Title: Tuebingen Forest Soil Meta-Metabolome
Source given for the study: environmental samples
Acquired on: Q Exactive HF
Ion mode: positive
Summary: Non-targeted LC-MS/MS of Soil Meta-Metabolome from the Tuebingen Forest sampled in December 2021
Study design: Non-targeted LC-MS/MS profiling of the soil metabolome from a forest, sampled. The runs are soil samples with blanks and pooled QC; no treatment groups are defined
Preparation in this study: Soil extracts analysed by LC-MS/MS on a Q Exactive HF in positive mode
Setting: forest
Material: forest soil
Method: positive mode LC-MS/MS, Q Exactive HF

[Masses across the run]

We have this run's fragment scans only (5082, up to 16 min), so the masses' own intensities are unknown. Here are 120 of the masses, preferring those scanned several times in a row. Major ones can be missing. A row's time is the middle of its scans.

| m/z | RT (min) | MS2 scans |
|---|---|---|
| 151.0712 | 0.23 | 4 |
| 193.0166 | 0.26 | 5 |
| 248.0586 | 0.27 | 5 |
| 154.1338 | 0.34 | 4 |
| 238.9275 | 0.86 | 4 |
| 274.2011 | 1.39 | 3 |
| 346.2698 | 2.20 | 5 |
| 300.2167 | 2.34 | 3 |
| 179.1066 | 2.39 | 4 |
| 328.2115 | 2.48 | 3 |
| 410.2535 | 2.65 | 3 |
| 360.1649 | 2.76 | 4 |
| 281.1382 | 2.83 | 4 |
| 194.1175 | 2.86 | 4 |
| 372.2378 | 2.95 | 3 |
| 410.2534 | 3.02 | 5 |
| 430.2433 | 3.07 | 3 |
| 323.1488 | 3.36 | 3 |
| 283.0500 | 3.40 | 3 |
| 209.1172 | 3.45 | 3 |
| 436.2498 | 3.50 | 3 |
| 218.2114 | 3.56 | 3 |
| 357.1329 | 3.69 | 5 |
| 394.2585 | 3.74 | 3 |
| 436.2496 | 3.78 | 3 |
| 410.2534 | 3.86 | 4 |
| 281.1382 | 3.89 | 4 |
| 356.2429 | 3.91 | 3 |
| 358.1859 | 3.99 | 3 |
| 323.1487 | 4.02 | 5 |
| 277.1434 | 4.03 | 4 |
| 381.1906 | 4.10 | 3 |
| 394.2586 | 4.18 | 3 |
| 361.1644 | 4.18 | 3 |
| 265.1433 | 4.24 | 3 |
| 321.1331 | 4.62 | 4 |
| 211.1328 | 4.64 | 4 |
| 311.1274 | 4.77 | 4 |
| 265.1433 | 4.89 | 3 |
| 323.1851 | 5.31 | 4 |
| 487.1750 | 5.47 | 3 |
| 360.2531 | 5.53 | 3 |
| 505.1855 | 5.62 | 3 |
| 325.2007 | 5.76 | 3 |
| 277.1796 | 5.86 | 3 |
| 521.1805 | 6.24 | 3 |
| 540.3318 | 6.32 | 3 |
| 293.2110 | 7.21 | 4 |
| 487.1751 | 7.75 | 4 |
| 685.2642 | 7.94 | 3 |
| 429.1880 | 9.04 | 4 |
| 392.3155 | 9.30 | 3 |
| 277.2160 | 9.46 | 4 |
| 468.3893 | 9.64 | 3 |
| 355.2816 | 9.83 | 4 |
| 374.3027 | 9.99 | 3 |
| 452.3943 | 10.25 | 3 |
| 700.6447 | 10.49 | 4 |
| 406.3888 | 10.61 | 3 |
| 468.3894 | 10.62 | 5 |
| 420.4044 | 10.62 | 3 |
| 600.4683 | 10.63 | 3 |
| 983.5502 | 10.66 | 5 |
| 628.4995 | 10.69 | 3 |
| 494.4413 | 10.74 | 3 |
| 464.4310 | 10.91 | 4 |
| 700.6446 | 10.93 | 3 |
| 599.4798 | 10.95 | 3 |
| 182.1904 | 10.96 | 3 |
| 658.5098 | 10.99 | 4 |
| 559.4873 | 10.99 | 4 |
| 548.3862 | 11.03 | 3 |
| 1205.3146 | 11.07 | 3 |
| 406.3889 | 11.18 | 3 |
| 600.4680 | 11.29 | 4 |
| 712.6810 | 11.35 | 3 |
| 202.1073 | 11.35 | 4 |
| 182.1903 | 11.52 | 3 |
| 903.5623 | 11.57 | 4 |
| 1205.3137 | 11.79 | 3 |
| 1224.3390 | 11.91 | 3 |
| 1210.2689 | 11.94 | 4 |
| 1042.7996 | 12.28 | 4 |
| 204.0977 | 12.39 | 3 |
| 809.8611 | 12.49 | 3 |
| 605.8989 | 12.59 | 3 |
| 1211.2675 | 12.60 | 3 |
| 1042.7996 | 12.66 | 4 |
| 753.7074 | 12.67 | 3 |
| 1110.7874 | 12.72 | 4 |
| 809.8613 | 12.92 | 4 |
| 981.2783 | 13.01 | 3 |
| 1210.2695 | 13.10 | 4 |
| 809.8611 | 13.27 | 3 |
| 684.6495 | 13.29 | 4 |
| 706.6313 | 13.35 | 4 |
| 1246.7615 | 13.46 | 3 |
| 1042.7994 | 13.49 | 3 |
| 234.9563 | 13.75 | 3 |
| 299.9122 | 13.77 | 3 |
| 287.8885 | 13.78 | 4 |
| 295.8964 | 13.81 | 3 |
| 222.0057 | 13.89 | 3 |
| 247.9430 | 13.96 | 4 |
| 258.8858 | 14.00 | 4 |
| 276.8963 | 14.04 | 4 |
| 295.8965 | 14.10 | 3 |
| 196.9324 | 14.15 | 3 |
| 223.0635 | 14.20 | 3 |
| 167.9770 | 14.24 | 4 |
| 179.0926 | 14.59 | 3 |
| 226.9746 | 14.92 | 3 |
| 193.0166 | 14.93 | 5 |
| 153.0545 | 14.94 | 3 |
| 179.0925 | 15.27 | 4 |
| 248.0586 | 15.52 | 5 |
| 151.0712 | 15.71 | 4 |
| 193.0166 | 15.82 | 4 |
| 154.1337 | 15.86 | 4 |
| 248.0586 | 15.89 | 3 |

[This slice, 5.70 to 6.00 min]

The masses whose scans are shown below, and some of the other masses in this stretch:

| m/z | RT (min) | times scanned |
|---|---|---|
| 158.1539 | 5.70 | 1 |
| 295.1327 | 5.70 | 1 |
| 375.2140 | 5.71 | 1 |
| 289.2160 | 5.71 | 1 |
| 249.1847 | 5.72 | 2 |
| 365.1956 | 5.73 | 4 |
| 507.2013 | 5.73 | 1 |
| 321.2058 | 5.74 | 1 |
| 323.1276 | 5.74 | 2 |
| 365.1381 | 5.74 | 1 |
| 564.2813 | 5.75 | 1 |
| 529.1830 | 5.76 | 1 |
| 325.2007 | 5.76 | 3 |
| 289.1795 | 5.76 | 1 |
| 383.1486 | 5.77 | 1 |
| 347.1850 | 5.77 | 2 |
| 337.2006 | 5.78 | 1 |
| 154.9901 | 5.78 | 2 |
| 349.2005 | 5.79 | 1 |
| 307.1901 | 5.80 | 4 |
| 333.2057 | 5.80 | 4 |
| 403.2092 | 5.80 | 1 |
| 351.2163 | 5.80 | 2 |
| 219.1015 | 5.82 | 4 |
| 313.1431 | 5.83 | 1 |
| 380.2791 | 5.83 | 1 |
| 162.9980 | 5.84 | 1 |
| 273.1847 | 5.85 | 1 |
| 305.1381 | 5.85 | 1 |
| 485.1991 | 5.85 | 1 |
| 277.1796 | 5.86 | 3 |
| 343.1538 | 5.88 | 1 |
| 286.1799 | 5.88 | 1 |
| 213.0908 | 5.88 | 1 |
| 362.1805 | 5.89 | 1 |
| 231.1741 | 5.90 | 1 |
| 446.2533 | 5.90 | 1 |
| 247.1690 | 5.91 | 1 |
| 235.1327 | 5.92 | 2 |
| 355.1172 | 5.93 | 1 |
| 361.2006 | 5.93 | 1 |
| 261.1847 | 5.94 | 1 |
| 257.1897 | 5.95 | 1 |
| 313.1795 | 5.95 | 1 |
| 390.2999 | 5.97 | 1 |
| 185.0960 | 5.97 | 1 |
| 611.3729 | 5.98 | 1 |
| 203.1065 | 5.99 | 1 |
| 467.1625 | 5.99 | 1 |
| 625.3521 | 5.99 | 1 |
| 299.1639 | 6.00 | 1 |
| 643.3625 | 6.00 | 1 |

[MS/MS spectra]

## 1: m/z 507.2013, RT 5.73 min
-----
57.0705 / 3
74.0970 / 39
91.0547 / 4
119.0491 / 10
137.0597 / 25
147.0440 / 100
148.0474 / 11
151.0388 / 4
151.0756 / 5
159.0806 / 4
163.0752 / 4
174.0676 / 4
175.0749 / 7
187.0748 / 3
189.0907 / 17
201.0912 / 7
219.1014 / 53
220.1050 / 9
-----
Tentatively Lariciresinol p-coumarate, COc1cc(CC2COC(c3ccc(O)c(OC)c3)C2COC(=O)C=Cc2ccc(O)cc2)ccc1O or a related isomer (C29H30O8, [M+H]+). Confidence 0.60.
Structure candidates for C29H30O8 [M+H]+, most likely first:
- 0.10 Lariciresinol p-coumarate, COc1cc(CC2COC(c3ccc(O)c(OC)c3)C2COC(=O)C=Cc2ccc(O)cc2)ccc1O
- 0.05 COc1cc(C2c3cc(O)c(OC)cc3CC(CO)C2COC(=O)C=Cc2ccc(O)cc2)ccc1O
- 0.03 COc1cc(C2c3cc(O)c(OC)cc3CC(COC(=O)C=Cc3ccc(O)cc3)C2CO)ccc1O (in silico)
- 0.82 other
Fragment ions:
- 119.0491 C8H7O+
- 137.0597 C8H9O2+
- 147.0440 C9H7O2+
- 151.0388 C8H7O3+
- 151.0756 C9H11O2+
- 175.0749 C11H11O2+
- 189.0907 C12H13O2+
- 201.0912 C13H13O2+
- 219.1014 C13H15O3+

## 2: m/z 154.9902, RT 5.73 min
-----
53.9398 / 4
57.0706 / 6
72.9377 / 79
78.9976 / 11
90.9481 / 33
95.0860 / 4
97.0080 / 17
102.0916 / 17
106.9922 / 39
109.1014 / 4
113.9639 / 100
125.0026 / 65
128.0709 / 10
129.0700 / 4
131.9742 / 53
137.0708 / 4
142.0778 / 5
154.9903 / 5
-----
Likely iron adduct ion: FeC4H7N2O+. Confidence 0.90.

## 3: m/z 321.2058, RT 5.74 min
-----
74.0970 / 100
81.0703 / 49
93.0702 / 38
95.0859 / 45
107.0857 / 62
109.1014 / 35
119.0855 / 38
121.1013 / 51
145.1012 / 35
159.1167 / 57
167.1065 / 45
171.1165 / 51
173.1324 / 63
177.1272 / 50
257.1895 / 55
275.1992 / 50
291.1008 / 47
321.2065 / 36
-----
Ion C19H29O4+, likely [M+H]+ of C19H28O4; structure open. Confidence 0.80.
Structure candidates for C19H28O4 [M+H]+, most likely first:
- 0.10 CC1(C(=O)O)CCCC2(C)C3CCC4(O)CC3(CCC12)CC4=O
- 0.03 3-HYDROXY-4-(SUCCIN-2-YL)-CARYOLANE delta-LACTONE, CC12CCC3C(CC3(C)C)C3(C1)OC(=O)CC(C(=O)O)C3CC2
- 0.03 CC1(C(=O)O)CCCC2(C)C3CCC4CC3(CCC12)CC(=O)O4
- 0.84 other
Fragment ions:
- 81.0703 C6H9+
- 93.0702 C7H9+
- 95.0859 C7H11+
- 107.0857 C8H11+
- 109.1014 C8H13+
- 119.0855 C9H11+
- 167.1065 C10H15O2+ loss of C9H14O2
- 171.1165 C13H15+ loss of C6H14O4
- 173.1324 C13H17+ loss of C6H12O4
- 177.1272 C12H17O+ loss of C7H12O3
- 257.1895 C18H25O+ loss of CH2O2 + H2O
- 321.2065 precursor

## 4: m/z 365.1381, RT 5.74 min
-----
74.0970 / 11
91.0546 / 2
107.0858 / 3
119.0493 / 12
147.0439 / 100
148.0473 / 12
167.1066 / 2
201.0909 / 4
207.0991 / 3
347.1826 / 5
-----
Tentative composition C22H21O5+. Confidence 0.84.
Fragment ions:
- 119.0493 C8H7O+
- 147.0439 C9H7O2+
- 201.0909 C13H13O2+ loss of C9H8O3

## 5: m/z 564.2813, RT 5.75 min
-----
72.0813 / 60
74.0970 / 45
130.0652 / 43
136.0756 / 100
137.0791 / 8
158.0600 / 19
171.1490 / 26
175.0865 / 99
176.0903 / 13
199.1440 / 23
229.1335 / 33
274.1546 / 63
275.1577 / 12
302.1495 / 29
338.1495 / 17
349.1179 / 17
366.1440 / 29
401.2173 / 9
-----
Ion C30H38N5O6+, likely [M+H]+ of C30H37N5O6; structure open. Confidence 0.97.
Fragment ions:
- 72.0813 C4H10N+
- 74.0970 C4H12N+
- 130.0652 C9H8N+
- 136.0756 C8H10NO+
- 158.0600 C10H8NO+
- 171.1490 C9H19N2O+
- 175.0865 C10H11N2O+
- 199.1440 C10H19N2O2+
- 229.1335 C14H17N2O+
- 274.1546 C15H20N3O2+
- 302.1495 C16H20N3O3+
- 338.1495 C19H20N3O3+

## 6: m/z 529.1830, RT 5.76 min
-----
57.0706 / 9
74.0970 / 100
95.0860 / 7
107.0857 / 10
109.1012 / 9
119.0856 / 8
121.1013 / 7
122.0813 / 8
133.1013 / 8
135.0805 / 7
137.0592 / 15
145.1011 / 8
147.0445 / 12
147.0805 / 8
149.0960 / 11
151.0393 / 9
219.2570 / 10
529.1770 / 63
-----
Comes out with scan 1, and the two masses fit one molecule, C29H30O8, as [M+H]+ there and [M+Na]+ here. From this scan alone: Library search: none. No confident formula. Fragments with one fitting formula: 135.0805 C9H11O+, 122.0813 C4H12NO3+, 119.0856 C9H11+, 109.1012 C8H13+, 107.0857 C8H11+, 95.0860 C7H11+, 74.0970 C4H12N+.

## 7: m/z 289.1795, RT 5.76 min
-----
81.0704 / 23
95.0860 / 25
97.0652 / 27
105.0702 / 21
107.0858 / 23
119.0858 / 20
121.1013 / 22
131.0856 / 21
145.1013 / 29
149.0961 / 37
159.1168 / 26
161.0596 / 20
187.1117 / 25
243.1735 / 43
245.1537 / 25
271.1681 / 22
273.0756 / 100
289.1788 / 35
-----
Composition C18H25O3+; not identified further. Confidence 1.00.
Fragment ions:
- 81.0704 C6H9+
- 95.0860 C7H11+ loss of C11H14O3
- 97.0652 C6H9O+ loss of C12H16O2
- 105.0702 C8H9+ loss of C10H16O3
- 107.0858 C8H11+ loss of C10H14O3
- 119.0858 C9H11+ loss of C9H14O3
- 161.0596 C10H9O2+ loss of C8H16O
- 187.1117 C13H15O+ loss of C5H10O2
- 245.1537 C16H21O2+ loss of C2H4O
- 289.1788 precursor

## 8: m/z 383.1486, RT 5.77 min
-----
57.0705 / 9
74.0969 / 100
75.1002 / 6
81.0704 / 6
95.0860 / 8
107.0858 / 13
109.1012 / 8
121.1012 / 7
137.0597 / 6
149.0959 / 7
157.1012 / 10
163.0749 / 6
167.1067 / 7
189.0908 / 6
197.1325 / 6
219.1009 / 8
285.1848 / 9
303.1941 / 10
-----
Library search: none. No confident formula. Fragments with one fitting formula: 157.1012 C12H13+, 109.1012 C8H13+, 107.0858 C8H11+, 95.0860 C7H11+, 81.0704 C6H9+, 74.0969 C4H12N+.

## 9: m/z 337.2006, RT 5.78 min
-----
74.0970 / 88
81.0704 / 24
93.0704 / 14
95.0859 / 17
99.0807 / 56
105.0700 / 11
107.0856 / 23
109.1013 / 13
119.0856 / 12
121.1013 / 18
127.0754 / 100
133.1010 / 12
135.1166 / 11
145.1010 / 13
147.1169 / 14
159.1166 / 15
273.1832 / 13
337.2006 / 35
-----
Ion C19H29O5+, likely [M+H]+ of C19H28O5; structure open. Confidence 0.72.
Fragment ions:
- 81.0704 C6H9+
- 93.0704 C7H9+
- 95.0859 C7H11+
- 99.0807 C6H11O+
- 105.0700 C8H9+
- 107.0856 C8H11+
- 109.1013 C8H13+
- 119.0856 C9H11+
- 127.0754 C7H11O2+
- 135.1166 C10H15+
- 337.2006 precursor

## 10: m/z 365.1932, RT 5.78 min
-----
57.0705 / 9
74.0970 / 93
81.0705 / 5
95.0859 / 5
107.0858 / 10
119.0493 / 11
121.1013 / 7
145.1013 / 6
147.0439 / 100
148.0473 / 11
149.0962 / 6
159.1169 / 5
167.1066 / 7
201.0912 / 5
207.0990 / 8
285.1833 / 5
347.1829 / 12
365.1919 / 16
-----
Tentative composition C18H30NaO6+. The call may need more than this one scan. Confidence 0.59.
Fragment ions:
- 57.0705 C4H9+
- 81.0705 C6H9+
- 95.0859 C7H11+
- 107.0858 C8H11+
- 119.0493 C8H7O+
- 147.0439 C9H7O2+
- 167.1066 C10H15O2+ loss of C8H15NaO4
- 207.0990 C10H16NaO3+ loss of C8H14O3
- 285.1833 C17H26NaO2+ loss of CH4O4
- 347.1829 C18H28NaO5+ loss of H2O
- 365.1919 precursor

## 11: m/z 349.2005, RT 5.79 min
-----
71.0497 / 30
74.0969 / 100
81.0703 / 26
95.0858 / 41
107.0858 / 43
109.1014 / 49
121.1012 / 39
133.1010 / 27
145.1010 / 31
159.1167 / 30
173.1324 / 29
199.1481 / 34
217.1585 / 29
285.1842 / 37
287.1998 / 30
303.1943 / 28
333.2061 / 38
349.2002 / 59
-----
Ion C20H29O5+, likely [M+H]+ of C20H28O5; structure open. Confidence 0.74.
Fragment ions:
- 71.0497 C4H7O+
- 81.0703 C6H9+
- 95.0858 C7H11+
- 107.0858 C8H11+
- 109.1014 C8H13+
- 173.1324 C13H17+ loss of C7H12O5
- 199.1481 C15H19+ loss of C5H10O5
- 217.1585 C15H21O+ loss of C5H8O4
- 349.2002 precursor

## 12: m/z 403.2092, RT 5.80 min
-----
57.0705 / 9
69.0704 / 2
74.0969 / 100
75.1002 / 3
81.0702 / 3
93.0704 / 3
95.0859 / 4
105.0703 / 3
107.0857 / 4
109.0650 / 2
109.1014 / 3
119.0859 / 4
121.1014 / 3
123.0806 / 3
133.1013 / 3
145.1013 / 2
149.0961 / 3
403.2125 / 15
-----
Ion C21H32NaO6+, likely [M+Na]+ of C21H32O6; structure open. Some main peaks are unassigned, so the spectrum may be mixed.

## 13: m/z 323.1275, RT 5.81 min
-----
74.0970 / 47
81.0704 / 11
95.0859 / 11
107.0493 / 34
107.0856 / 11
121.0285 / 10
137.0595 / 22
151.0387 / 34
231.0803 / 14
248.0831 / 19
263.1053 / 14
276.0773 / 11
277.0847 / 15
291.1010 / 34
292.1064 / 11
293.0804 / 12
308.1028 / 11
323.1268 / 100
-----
Composition C20H19O4+; not identified further. Confidence 1.00.
Fragment ions:
- 81.0704 C6H9+
- 95.0859 C7H11+
- 107.0493 C7H7O+
- 107.0856 C8H11+
- 121.0285 C7H5O2+
- 137.0595 C8H9O2+ loss of C12H10O2
- 151.0387 C8H7O3+ loss of C12H12O
- 231.0803 C17H11O+ loss of C3H8O3
- 248.0831 C17H12O2+•
- 293.0804 C18H13O4+ loss of C2H6
- 323.1268 precursor

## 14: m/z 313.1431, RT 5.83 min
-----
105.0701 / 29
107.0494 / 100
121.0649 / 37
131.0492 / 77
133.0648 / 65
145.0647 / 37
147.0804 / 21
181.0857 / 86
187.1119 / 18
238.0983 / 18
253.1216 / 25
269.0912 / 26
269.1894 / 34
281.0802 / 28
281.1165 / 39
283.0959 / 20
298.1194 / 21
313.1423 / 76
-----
Composition C19H21O4+; not identified further. Confidence 0.99.
Fragment ions:
- 105.0701 C8H9+
- 107.0494 C7H7O+
- 121.0649 C8H9O+ loss of C11H12O3
- 131.0492 C9H7O+ loss of C10H14O3
- 133.0648 C9H9O+ loss of C10H12O3
- 145.0647 C10H9O+ loss of C9H12O3
- 181.0857 C10H13O3+ loss of C9H8O
- 187.1119 C13H15O+ loss of C6H6O3
- 238.0983 C16H14O2+•
- 313.1423 precursor

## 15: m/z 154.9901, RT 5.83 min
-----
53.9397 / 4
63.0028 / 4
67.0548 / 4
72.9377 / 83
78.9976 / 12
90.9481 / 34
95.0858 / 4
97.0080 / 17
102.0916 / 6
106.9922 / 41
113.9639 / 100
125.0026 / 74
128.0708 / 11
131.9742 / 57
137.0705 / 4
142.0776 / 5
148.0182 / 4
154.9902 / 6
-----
Likely iron adduct ion: FeC4H7N2O+. Confidence 0.90.

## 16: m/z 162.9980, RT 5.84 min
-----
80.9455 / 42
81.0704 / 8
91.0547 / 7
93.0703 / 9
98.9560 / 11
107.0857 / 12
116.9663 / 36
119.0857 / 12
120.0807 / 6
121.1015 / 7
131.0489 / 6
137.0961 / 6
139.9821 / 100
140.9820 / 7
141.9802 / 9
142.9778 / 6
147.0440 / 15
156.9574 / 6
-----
Reads as inorganic or metal-containing ion. A better scan would help confirm this. Confidence 0.78.

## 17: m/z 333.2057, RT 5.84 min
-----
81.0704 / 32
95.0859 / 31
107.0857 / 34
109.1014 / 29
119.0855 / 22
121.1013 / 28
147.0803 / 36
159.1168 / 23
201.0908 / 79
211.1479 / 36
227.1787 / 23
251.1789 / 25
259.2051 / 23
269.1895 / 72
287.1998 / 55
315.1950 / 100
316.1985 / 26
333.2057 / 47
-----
Ion C20H29O4+, likely [M+H]+ of C20H28O4; structure open. Confidence 0.93.
Fragment ions:
- 81.0704 C6H9+
- 95.0859 C7H11+
- 107.0857 C8H11+
- 109.1014 C8H13+
- 119.0855 C9H11+
- 201.0908 C13H13O2+ loss of C7H16O2
- 211.1479 C16H19+ loss of C4H10O4
- 251.1789 C19H23+
- 259.2051 C18H27O+ loss of C2H2O3
- 269.1895 C19H25O+ loss of CH2O2 + H2O
- 315.1950 C20H27O3+ loss of H2O
- 333.2057 precursor

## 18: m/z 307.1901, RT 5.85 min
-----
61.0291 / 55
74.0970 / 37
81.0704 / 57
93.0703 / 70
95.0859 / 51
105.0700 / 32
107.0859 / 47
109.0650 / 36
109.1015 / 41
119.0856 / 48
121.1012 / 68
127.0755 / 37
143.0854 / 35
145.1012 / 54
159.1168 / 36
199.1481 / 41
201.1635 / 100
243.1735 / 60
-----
Ion C18H27O4+, likely [M+H]+ of C18H26O4; structure open. Confidence 0.83.
Fragment ions:
- 61.0291 C2H5O2+
- 81.0704 C6H9+
- 93.0703 C7H9+
- 95.0859 C7H11+
- 105.0700 C8H9+
- 107.0859 C8H11+
- 109.0650 C7H9O+ loss of C11H18O3
- 109.1015 C8H13+ loss of C10H14O4
- 119.0856 C9H11+ loss of C9H16O4
- 127.0755 C7H11O2+ loss of C11H16O2
- 143.0854 C11H11+ loss of C7H16O4
- 199.1481 C15H19+ loss of C3H8O4
- 201.1635 C15H21+ loss of C3H6O4

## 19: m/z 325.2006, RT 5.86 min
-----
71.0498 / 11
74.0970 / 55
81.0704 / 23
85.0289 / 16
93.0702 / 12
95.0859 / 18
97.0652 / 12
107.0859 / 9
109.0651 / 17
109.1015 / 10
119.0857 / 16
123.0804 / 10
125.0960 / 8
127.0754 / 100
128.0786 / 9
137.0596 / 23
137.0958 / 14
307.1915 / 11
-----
Composition C18H29O5+; not identified further. Confidence 0.99.
Fragment ions:
- 71.0498 C4H7O+
- 81.0704 C6H9+
- 85.0289 C4H5O2+
- 93.0702 C7H9+
- 95.0859 C7H11+
- 97.0652 C6H9O+
- 107.0859 C8H11+
- 109.0651 C7H9O+
- 109.1015 C8H13+
- 119.0857 C9H11+
- 123.0804 C8H11O+
- 125.0960 C8H13O+
- 127.0754 C7H11O2+ loss of C11H18O3
- 137.0596 C8H9O2+ loss of C10H20O3
- 137.0958 C9H13O+ loss of C9H16O4
- 307.1915 C18H27O4+ loss of H2O

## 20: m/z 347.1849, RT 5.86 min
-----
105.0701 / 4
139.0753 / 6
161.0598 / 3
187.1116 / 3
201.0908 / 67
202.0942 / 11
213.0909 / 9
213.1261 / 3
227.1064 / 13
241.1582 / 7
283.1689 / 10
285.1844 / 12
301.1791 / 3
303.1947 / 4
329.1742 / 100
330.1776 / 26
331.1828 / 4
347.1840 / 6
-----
Ion C20H27O5+, likely [M+H]+ of C20H26O5; structure open.

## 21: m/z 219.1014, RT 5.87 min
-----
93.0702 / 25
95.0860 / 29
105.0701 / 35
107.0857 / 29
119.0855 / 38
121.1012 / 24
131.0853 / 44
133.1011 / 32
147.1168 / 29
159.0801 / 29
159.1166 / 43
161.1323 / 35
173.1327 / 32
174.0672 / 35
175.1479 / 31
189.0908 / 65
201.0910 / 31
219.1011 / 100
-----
Composition C13H15O3+; not identified further. Confidence 1.00.
Fragment ions:
- 93.0702 C7H9+ loss of C6H6O3
- 95.0860 C7H11+ loss of C6H4O3
- 105.0701 C8H9+ loss of C5H6O3
- 107.0857 C8H11+ loss of C5H4O3
- 119.0855 C9H11+ loss of C4H4O3
- 159.0801 C11H11O+ loss of C2H4O2
- 174.0672 C11H10O2+•
- 189.0908 C12H13O2+ loss of CH2O
- 201.0910 C13H13O2+ loss of H2O
- 219.1011 precursor

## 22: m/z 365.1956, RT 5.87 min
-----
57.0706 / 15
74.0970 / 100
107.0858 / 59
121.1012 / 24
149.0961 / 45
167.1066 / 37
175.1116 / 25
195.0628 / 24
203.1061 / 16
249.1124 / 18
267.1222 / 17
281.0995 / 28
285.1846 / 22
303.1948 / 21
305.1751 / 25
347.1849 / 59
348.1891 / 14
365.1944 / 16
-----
Ion C20H29O6+, likely [M+H]+ of C20H28O6; structure open. Confidence 0.88.
Fragment ions:
- 57.0706 C4H9+
- 107.0858 C8H11+
- 167.1066 C10H15O2+ loss of C10H14O4
- 175.1116 C12H15O+ loss of C8H14O5
- 203.1061 C13H15O2+ loss of C7H14O4
- 249.1124 C14H17O4+ loss of C6H12O2
- 267.1222 C14H19O5+ loss of C6H10O
- 285.1846 C19H25O2+ loss of CH4O4
- 305.1751 C18H25O4+ loss of C2H4O2
- 347.1849 C20H27O5+ loss of H2O
- 365.1944 precursor

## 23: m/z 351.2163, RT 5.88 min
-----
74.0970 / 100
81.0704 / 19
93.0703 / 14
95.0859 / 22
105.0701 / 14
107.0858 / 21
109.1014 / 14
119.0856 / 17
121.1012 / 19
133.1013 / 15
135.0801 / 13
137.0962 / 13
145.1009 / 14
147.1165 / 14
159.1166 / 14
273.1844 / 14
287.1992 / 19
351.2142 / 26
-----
Ion C20H31O5+, likely [M+H]+ of C20H30O5; structure open. Confidence 0.84.
Fragment ions:
- 81.0704 C6H9+
- 93.0703 C7H9+
- 95.0859 C7H11+
- 105.0701 C8H9+
- 107.0858 C8H11+
- 109.1014 C8H13+
- 119.0856 C9H11+
- 135.0801 C9H11O+
- 137.0962 C9H13O+
- 351.2142 precursor

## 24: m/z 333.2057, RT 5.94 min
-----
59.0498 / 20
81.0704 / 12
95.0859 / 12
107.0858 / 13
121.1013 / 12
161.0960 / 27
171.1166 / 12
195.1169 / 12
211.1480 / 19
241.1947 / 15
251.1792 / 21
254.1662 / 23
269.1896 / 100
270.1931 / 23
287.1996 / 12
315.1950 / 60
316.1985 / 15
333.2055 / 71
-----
Ion C20H29O4+, likely [M+H]+ of C20H28O4; structure open. Confidence 0.98. Class: Prenol lipids.
Structure candidates for C20H28O4 [M+H]+, most likely first:
- 0.12 CC(C)(O)c1cc(O)c2c(c1)CCC1C(C)(C(=O)O)CCCC21C
- 0.10 CC(C)(O)c1ccc2c(c1)C(O)CC1C(C)(C(=O)O)CCCC21C
- 0.03 C=C1C(=O)C23CCC4C(C)(C(=O)O)CCCC4(C)C2CCC1(O)C3
- 0.75 other
Fragment ions:
- 59.0498 C3H7O+
- 81.0704 C6H9+
- 95.0859 C7H11+
- 107.0858 C8H11+
- 161.0960 C11H13O+ loss of C9H16O3
- 171.1166 C13H15+ loss of C7H14O4
- 211.1480 C16H19+ loss of C4H10O4
- 241.1947 C18H25+ loss of C2H4O4
- 251.1792 C19H23+
- 254.1662 C18H22O+•
- 269.1896 C19H25O+ loss of CH2O2 + H2O
- 315.1950 C20H27O3+ loss of H2O
- 333.2055 precursor

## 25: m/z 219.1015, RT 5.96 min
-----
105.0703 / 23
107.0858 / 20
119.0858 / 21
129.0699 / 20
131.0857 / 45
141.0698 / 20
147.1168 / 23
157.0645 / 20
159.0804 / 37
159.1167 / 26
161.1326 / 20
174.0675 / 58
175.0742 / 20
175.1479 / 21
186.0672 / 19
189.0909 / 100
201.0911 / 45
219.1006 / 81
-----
Composition C13H15O3+; not identified further. Confidence 1.00.
Fragment ions:
- 105.0703 C8H9+ loss of C5H6O3
- 107.0858 C8H11+ loss of C5H4O3
- 119.0858 C9H11+ loss of C4H4O3
- 129.0699 C10H9+ loss of C3H6O3
- 141.0698 C11H9+ loss of C2H6O3
- 157.0645 C11H9O+ loss of C2H6O2
- 159.0804 C11H11O+ loss of C2H4O2
- 174.0675 C11H10O2+•
- 186.0672 C12H10O2+•
- 189.0909 C12H13O2+ loss of CH2O
- 201.0911 C13H13O2+ loss of H2O
- 219.1006 precursor

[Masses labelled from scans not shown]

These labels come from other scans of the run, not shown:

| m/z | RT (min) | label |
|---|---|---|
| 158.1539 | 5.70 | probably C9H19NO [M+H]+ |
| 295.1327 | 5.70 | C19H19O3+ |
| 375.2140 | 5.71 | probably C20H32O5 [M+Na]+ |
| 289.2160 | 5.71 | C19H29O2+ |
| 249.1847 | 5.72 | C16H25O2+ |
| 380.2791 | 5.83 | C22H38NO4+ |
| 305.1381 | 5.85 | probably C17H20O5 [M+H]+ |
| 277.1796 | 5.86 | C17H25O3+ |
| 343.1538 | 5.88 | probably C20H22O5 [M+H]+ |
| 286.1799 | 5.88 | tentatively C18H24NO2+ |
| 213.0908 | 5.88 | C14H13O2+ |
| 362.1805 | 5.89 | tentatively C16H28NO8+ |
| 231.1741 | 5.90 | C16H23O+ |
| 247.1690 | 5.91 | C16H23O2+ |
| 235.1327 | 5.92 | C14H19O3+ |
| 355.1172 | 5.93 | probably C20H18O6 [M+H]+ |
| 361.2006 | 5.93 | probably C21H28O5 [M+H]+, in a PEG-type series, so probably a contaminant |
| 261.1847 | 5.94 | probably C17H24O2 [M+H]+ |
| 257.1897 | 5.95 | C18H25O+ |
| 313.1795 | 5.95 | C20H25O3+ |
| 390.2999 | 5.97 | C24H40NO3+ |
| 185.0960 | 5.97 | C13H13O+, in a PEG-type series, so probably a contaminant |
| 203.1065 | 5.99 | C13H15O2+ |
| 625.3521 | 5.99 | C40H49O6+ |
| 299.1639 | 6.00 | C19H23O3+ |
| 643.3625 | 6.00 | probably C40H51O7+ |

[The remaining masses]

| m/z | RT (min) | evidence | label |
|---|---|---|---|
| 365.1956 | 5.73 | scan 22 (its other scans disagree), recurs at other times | probably C20H28O6 [M+H]+ (perhaps background, or a peak's tail) |
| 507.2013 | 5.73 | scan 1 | tentatively Lariciresinol p-coumarate or an isomer, C29H30O8 [M+H]+ |
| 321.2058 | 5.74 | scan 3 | probably C19H28O4 [M+H]+ |
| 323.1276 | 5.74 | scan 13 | C20H19O4+ |
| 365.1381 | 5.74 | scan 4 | tentatively C22H21O5+ |
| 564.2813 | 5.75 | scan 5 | probably C30H37N5O6 [M+H]+ |
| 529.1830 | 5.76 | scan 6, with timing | probably [M+Na]+ of the molecule that gives 507.2013 (tentatively Lariciresinol p-coumarate or an isomer) |
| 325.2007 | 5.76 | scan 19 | C18H29O5+ |
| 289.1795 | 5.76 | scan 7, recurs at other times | C18H25O3+ (perhaps background, or a peak's tail) |
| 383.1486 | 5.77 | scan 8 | unknown |
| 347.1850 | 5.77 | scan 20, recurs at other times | probably C20H26O5 [M+H]+ (perhaps background, or a peak's tail) |
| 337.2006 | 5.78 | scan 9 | probably C19H28O5 [M+H]+, in a PEG-type series, so probably a contaminant |
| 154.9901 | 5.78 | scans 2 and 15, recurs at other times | probably an iron adduct ion (perhaps background, or a peak's tail) |
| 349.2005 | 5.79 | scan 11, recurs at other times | probably C20H28O5 [M+H]+ (perhaps background, or a peak's tail) |
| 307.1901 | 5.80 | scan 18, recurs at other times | probably C18H26O4 [M+H]+ (perhaps background, or a peak's tail) |
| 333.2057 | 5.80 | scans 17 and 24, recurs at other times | probably C20H28O4 [M+H]+ (perhaps background, or a peak's tail) |
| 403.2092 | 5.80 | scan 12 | probably C21H32O6 [M+Na]+ (the spectrum may be mixed) |
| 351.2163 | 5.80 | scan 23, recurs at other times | probably C20H30O5 [M+H]+ (perhaps background, or a peak's tail) |
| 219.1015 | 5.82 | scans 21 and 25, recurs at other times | C13H15O3+ (perhaps background, or a peak's tail) |
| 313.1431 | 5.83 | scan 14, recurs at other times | C19H21O4+ (perhaps background, or a peak's tail) |
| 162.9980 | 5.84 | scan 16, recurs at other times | probably an inorganic or metal-containing ion (perhaps background, or a peak's tail) |
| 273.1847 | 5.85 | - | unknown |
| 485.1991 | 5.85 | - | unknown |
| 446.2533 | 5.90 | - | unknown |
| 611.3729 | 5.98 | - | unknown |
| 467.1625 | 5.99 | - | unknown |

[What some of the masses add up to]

- At 5.73 min, 2 masses probably come from one molecule, tentatively Lariciresinol p-coumarate or an isomer (C29H30O8): 507.2013 [M+H]+ and 529.1830 [M+Na]+.